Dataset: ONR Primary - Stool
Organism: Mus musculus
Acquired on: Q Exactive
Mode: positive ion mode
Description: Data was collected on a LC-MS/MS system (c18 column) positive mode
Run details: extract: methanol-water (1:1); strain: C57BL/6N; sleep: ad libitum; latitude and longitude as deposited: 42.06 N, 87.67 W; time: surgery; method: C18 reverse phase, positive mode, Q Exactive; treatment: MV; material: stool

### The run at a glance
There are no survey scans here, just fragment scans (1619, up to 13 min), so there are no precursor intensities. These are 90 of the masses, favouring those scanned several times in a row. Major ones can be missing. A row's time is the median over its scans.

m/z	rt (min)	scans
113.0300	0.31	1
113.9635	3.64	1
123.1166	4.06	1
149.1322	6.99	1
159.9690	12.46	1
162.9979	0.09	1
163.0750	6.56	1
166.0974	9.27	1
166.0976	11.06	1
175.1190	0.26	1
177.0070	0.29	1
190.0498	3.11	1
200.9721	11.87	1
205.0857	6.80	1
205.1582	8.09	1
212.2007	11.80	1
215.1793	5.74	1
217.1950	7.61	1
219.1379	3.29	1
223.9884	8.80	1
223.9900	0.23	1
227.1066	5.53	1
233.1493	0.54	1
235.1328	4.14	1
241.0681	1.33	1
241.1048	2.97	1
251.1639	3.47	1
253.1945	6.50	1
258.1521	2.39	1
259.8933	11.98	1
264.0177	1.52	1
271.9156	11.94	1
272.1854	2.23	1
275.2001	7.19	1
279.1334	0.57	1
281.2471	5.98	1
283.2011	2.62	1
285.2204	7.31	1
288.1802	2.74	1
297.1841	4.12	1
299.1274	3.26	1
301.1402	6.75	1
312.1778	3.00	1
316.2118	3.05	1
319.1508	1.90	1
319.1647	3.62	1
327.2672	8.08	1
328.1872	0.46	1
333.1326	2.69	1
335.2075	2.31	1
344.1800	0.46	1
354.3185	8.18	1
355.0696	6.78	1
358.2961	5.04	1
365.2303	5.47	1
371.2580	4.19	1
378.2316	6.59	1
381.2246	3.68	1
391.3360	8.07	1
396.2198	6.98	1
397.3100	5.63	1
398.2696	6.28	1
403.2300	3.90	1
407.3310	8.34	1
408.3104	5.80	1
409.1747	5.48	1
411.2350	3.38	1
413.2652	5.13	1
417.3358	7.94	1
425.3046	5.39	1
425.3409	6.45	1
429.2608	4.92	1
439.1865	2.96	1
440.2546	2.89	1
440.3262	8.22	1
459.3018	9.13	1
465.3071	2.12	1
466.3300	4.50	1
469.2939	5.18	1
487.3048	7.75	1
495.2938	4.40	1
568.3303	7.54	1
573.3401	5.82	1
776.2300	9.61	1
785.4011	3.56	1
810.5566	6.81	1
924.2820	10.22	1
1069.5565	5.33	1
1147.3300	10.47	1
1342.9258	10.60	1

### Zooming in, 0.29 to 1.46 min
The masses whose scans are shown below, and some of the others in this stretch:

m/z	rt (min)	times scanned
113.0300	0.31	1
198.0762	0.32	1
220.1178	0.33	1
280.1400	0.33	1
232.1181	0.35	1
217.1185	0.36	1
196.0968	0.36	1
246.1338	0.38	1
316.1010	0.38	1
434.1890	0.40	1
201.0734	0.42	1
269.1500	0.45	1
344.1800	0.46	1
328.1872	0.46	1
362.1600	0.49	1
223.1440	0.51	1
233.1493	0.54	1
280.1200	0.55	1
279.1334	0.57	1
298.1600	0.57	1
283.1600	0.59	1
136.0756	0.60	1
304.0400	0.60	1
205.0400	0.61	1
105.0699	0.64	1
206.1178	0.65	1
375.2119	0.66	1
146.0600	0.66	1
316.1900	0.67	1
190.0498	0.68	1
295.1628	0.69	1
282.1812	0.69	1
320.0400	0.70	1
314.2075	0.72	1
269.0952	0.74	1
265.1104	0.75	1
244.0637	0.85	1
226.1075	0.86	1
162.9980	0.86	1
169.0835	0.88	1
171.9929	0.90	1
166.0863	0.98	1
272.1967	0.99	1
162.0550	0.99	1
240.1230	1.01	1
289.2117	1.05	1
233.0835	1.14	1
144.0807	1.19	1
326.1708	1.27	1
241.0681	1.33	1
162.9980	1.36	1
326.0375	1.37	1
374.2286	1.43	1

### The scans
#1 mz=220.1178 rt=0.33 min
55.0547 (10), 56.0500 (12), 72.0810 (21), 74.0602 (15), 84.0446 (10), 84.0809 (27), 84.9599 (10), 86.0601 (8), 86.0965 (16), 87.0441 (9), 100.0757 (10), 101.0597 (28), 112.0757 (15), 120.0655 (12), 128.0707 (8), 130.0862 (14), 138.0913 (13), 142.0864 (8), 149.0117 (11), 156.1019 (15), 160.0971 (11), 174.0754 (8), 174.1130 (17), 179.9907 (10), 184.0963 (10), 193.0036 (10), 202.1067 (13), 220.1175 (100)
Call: Ion C9H18NO5+, likely [M+H]+ of C9H17NO5; structure open. Estimated probability 0.96.
Peak assignments: 55.0547 C4H7+; 56.0500 C3H6N+; 72.0810 C4H10N+; 74.0602 C3H8NO+; 84.0446 C4H6NO+; 84.0809 C5H10N+; 86.0601 C4H8NO+; 86.0965 C5H12N+; 87.0441 C4H7O2+; 100.0757 C5H10NO+; 101.0597 C5H9O2+; 112.0757 C6H10NO+; 120.0655 C4H10NO3+; 128.0707 C6H10NO2+; 130.0862 C6H12NO2+; 138.0913 C8H12NO+; 142.0864 C7H12NO2+; 156.1019 C8H14NO2+; 160.0971 C7H14NO3+; 174.0754 C7H12NO4+; 174.1130 C8H16NO3+; 184.0963 C9H14NO3+; 202.1067 C9H16NO4+; 220.1175 precursor
Ranked candidates for C9H17NO5 [M+H]+: CC(C)C(NC(C(=O)O)C(C)O)C(=O)O: 32%; something else: 68%

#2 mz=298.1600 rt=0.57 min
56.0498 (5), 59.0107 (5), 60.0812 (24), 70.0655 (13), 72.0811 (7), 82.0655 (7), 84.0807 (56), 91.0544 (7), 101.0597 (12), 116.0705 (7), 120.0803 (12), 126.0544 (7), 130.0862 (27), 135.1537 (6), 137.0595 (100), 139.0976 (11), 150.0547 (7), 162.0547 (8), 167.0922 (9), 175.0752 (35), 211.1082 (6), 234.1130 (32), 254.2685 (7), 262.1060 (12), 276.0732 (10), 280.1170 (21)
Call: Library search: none. Formula: undetermined. Low-mass fragments fit 139.0976 C6H11N4+, 130.0862 C6H12NO2+, 120.0803 C8H10N+, 116.0705 C5H10NO2+, 101.0597 C5H9O2+, 91.0544 C7H7+, 84.0807 C5H10N+, 82.0655 C5H8N+, 72.0811 C4H10N+, 70.0655 C4H8N+, 60.0812 C3H10N+. Often a marker: 84.0807 (lysine or pipecolate immonium); isomers are possible.

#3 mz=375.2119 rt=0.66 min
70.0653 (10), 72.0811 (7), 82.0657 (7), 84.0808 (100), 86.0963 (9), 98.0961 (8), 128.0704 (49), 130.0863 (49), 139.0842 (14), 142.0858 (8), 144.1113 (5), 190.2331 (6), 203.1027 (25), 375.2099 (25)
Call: Tentative composition C17H31N2O7+. Another ion of the same compound would help confirm this. Estimated probability 0.61.
Peak assignments: 70.0653 C4H8N+; 72.0811 C4H10N+; 82.0657 C5H8N+; 84.0808 C5H10N+; 86.0963 C5H12N+; 98.0961 C6H12N+; 128.0704 C6H10NO2+; 130.0863 C6H12NO2+; 142.0858 C7H12NO2+; 203.1027 C8H15N2O4+; 375.2099 precursor

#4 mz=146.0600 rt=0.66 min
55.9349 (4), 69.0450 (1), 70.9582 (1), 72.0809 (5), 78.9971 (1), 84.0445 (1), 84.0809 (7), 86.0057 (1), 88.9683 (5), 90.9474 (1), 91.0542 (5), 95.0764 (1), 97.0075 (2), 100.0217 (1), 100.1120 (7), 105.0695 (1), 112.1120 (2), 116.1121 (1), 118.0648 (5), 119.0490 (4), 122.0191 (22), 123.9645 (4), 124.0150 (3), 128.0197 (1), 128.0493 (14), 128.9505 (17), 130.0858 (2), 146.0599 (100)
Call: Ion formula C9H8NO+; adduct and structure open.

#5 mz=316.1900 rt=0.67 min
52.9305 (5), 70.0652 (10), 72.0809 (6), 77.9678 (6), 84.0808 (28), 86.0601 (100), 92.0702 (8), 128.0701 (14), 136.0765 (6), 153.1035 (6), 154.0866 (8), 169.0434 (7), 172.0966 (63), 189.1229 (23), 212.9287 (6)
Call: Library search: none. Formula candidates: C19H26NO3+ 0.86. If right, neutral C19H25NO3, [M+H]+. If C19H26NO3+: assigned product ions: 172.0966 C8H14NO3+, 154.0866 C8H12NO2+, 136.0765 C8H10NO+, 128.0701 C6H10NO2+, 92.0702 C3H10NO2+, 86.0601 C4H8NO+, 84.0808 C5H10N+, 72.0809 C4H10N+, 70.0652 C4H8N+.

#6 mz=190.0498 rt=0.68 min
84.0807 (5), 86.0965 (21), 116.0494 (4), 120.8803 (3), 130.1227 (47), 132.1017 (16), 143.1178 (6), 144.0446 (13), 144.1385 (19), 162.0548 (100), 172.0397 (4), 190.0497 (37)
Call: [M+H]+ of C10H7NO3; best candidate, uncertain: Kynurenic acid, O=C(O)c1cc(=O)c2ccccc2[nH]1. Estimated probability 0.66. Class: Quinolines and derivatives.
Peak assignments: 144.0446 C9H6NO+; 162.0548 C9H8NO2+; 172.0397 C10H6NO2+; 190.0497 precursor
Ranked candidates for C10H7NO3 [M+H]+: Kynurenic acid, O=C(O)c1cc(=O)c2ccccc2[nH]1: 66%; 8-hydroxy-2-quinolinecarboxylic acid, O=C(O)c1ccc2cccc(O)c2n1: 5%; 3-Hydroxyquinoline-2-carboxylic acid, O=C(O)c1nc2ccccc2cc1O: 3%; something else: 26%

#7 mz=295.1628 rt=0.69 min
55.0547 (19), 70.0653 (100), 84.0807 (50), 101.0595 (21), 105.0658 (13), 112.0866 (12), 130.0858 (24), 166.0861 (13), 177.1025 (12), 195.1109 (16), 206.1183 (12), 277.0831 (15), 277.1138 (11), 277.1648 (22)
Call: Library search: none. Formula: undetermined. Low-mass fragments fit 112.0866 C5H10N3+, 105.0658 C3H9N2O2+, 101.0595 C5H9O2+, 84.0807 C5H10N+, 70.0653 C4H8N+, 55.0547 C4H7+. Often a marker: 84.0807 (lysine or pipecolate immonium), 70.0653 (proline immonium); isomers are possible.

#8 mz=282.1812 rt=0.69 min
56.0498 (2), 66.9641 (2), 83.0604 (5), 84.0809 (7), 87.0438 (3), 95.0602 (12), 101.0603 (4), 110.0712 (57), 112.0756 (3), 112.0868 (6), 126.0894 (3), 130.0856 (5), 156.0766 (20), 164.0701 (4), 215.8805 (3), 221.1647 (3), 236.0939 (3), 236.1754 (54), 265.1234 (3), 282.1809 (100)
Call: [M+H]+ of C14H23N3O3; probably 3-(1H-imidazol-5-yl)-2-(octanoylamino)propanoic acid, CCCCCCCC(=O)NC(Cc1cnc[nH]1)C(=O)O or a near isomer. Estimated probability 0.79. Class: Carboxylic acids and derivatives.
Peak assignments: 83.0604 C4H7N2+; 84.0809 C5H10N+; 87.0438 C4H7O2+; 95.0602 C5H7N2+; 101.0603 C5H9O2+; 110.0712 C5H8N3+; 112.0868 C5H10N3+; 130.0856 C6H12NO2+; 156.0766 C6H10N3O2+; 164.0701 C9H10NO2+; 221.1647 C13H21N2O+; 236.1754 C13H22N3O+; 282.1809 precursor
Ranked candidates for C14H23N3O3 [M+H]+: 3-(1H-imidazol-5-yl)-2-(octanoylamino)propanoic acid, CCCCCCCC(=O)NC(Cc1cnc[nH]1)C(=O)O: 21%; something else: 79%

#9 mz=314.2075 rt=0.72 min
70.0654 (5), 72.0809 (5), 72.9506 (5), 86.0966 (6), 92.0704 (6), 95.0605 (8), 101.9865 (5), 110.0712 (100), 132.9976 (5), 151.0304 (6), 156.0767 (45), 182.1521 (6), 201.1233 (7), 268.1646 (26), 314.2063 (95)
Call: Ion C15H28N3O4+, likely [M+H]+ of C15H27N3O4; structure open. A better scan would help confirm this. Estimated probability 0.73.
Peak assignments: 70.0654 C4H8N+; 72.0809 C4H10N+; 86.0966 C5H12N+; 92.0704 C3H10NO2+; 95.0605 C5H7N2+; 110.0712 C5H8N3+; 156.0767 C6H10N3O2+; 201.1233 C9H17N2O3+; 268.1646 C13H22N3O3+; 314.2063 precursor

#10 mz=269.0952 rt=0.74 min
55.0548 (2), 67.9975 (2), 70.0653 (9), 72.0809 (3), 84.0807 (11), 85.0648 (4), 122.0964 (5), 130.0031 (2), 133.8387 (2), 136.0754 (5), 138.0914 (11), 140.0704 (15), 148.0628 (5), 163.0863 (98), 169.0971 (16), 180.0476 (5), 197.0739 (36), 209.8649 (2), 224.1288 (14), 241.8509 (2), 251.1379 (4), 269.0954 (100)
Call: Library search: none. Formula candidates: C12H17N2O3S+ 0.74. If right, neutral C12H16N2O3S, [M+H]+. If C12H17N2O3S+: assigned product ions: 197.0739 C9H13N2OS+, 180.0476 C9H10NOS+, 169.0971 C8H13N2O2+, 163.0863 C9H11N2O+, 140.0704 C7H10NO2+, 138.0914 C8H12NO+, 136.0754 C8H10NO+, 122.0964 C8H12N+, 85.0648 C5H9O+, 84.0807 C5H10N+, 70.0653 C4H8N+.

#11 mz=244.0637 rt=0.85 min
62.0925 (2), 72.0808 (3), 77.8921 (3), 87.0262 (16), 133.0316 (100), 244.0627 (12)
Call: Tentative composition C10H14NO4S+. Estimated probability 0.88.
Peak assignments: 87.0262 C4H7S+; 133.0316 C5H9O2S+; 244.0627 precursor

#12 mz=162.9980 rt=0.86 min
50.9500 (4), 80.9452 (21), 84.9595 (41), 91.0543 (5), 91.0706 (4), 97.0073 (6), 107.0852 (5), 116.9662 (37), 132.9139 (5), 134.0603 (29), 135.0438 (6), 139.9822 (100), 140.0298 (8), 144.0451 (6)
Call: Reads as inorganic or metal-containing ion. Estimated probability 0.80.

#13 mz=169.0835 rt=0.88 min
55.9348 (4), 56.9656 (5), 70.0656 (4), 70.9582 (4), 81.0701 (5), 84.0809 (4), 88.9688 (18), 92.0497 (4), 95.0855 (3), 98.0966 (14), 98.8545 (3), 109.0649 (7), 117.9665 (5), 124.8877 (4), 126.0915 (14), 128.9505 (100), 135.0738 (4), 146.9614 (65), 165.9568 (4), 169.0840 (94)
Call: Reads as inorganic or metal-containing ion. Estimated probability 0.80.

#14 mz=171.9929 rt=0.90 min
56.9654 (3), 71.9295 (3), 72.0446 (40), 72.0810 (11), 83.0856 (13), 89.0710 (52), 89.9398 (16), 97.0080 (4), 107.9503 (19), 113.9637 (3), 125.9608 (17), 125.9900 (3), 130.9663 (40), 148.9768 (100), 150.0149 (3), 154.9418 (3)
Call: Reads as inorganic or metal-containing ion. Estimated probability 0.80.

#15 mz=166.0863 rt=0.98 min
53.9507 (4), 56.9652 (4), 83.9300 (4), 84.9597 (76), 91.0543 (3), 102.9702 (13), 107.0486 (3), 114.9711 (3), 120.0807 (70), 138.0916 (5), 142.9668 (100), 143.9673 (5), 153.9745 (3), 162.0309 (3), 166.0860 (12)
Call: Ion formula C9H12NO2+; adduct and structure open. Some main peaks are unassigned, so the spectrum may be mixed.

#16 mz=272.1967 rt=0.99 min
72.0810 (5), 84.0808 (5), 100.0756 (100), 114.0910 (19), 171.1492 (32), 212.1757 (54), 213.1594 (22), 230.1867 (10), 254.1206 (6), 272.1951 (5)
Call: [M+H]+ of C13H25N3O3; best candidate, uncertain: N-[4-[3-acetamidopropyl(acetyl)amino]butyl]acetamide, CC(=O)NCCCCN(CCCNC(C)=O)C(C)=O. Estimated probability 0.55. Class: Carboxylic acids and derivatives.
Peak assignments: 72.0810 C4H10N+; 84.0808 C5H10N+; 100.0756 C5H10NO+; 114.0910 C6H12NO+; 171.1492 C9H19N2O+; 212.1757 C11H22N3O+; 213.1594 C11H21N2O2+; 230.1867 C11H24N3O2+; 272.1951 precursor
Ranked candidates for C13H25N3O3 [M+H]+: N-[4-[3-acetamidopropyl(acetyl)amino]butyl]acetamide, CC(=O)NCCCCN(CCCNC(C)=O)C(C)=O: 55%; something else: 45%

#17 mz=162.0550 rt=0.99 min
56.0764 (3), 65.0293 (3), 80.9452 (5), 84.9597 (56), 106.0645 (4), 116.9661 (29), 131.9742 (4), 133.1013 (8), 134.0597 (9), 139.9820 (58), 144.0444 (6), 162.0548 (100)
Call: Likely magnesium adduct ion: MgC3H12N3OS+. Estimated probability 0.56.

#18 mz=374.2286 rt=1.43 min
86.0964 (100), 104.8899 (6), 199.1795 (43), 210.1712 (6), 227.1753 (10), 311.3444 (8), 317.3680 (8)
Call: Ion C17H32N3O6+, likely [M+H]+ of C17H31N3O6; structure open. Estimated probability 0.97.
Peak assignments: 86.0964 C5H12N+; 199.1795 C11H23N2O+; 227.1753 C12H23N2O2+
Ranked candidates for C17H31N3O6 [M+H]+: Ile-Ile-Glu, CCC(C)C(N)C(=O)NC(C(=O)NC(CCC(=O)O)C(=O)O)C(C)CC: 6%; Leu-Leu-Glu, CC(C)CC(N)C(=O)NC(CC(C)C)C(=O)NC(CCC(=O)O)C(=O)O: 6%; Ile-Leu-Glu, CCC(C)C(N)C(=O)NC(CC(C)C)C(=O)NC(CCC(=O)O)C(=O)O: 5%; something else: 83%

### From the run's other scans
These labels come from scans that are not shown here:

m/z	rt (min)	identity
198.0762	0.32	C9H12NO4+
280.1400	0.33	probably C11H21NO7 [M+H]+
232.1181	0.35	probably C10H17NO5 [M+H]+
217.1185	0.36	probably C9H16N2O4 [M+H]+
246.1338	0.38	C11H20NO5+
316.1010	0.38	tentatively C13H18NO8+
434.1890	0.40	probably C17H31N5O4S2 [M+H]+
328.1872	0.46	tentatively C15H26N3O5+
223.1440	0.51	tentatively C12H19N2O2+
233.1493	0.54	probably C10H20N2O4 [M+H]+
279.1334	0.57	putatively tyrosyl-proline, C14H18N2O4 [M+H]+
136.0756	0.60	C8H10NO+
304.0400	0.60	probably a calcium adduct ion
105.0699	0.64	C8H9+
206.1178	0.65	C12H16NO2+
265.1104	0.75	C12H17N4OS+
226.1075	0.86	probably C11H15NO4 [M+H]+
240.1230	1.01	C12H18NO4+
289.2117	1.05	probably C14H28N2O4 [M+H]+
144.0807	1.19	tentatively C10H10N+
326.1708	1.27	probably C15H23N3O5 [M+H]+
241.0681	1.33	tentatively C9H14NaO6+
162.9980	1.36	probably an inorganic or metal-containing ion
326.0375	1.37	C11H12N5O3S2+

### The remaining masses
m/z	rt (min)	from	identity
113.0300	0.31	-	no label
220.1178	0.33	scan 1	probably C9H17NO5 [M+H]+
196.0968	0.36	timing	probably [M+H-2H2O]+ of the molecule that gives 232.1181 (C10H17NO5)
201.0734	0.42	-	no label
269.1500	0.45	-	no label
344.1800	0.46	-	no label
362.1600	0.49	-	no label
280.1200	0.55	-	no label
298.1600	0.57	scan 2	no label
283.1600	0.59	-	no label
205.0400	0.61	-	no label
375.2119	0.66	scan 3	tentatively C17H31N2O7+
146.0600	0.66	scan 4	probably C9H8NO+
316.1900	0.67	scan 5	no label
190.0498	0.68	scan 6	tentatively Kynurenic acid, C10H7NO3 [M+H]+
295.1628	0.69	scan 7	no label
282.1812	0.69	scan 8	likely 3-(1H-imidazol-5-yl)-2-(octanoylamino)propanoic acid or an isomer, C14H23N3O3 [M+H]+
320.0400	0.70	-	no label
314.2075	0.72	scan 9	probably C15H27N3O4 [M+H]+
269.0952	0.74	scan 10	no label
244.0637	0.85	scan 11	tentatively C10H14NO4S+
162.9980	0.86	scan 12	probably an inorganic or metal-containing ion
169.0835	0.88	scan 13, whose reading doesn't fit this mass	no label
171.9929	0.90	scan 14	probably an inorganic or metal-containing ion
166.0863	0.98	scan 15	probably C9H12NO2+ (the spectrum may be mixed)
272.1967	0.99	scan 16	tentatively N-[4-[3-acetamidopropyl(acetyl)amino]butyl]acetamide, C13H25N3O3 [M+H]+
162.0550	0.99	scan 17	probably a magnesium adduct ion
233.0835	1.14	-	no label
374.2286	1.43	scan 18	probably C17H31N3O6 [M+H]+

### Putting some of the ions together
- At 0.35 min, 2 masses probably come from one molecule, C10H17NO5: 232.1181 [M+H]+ and 196.0968 [M+H-2H2O]+.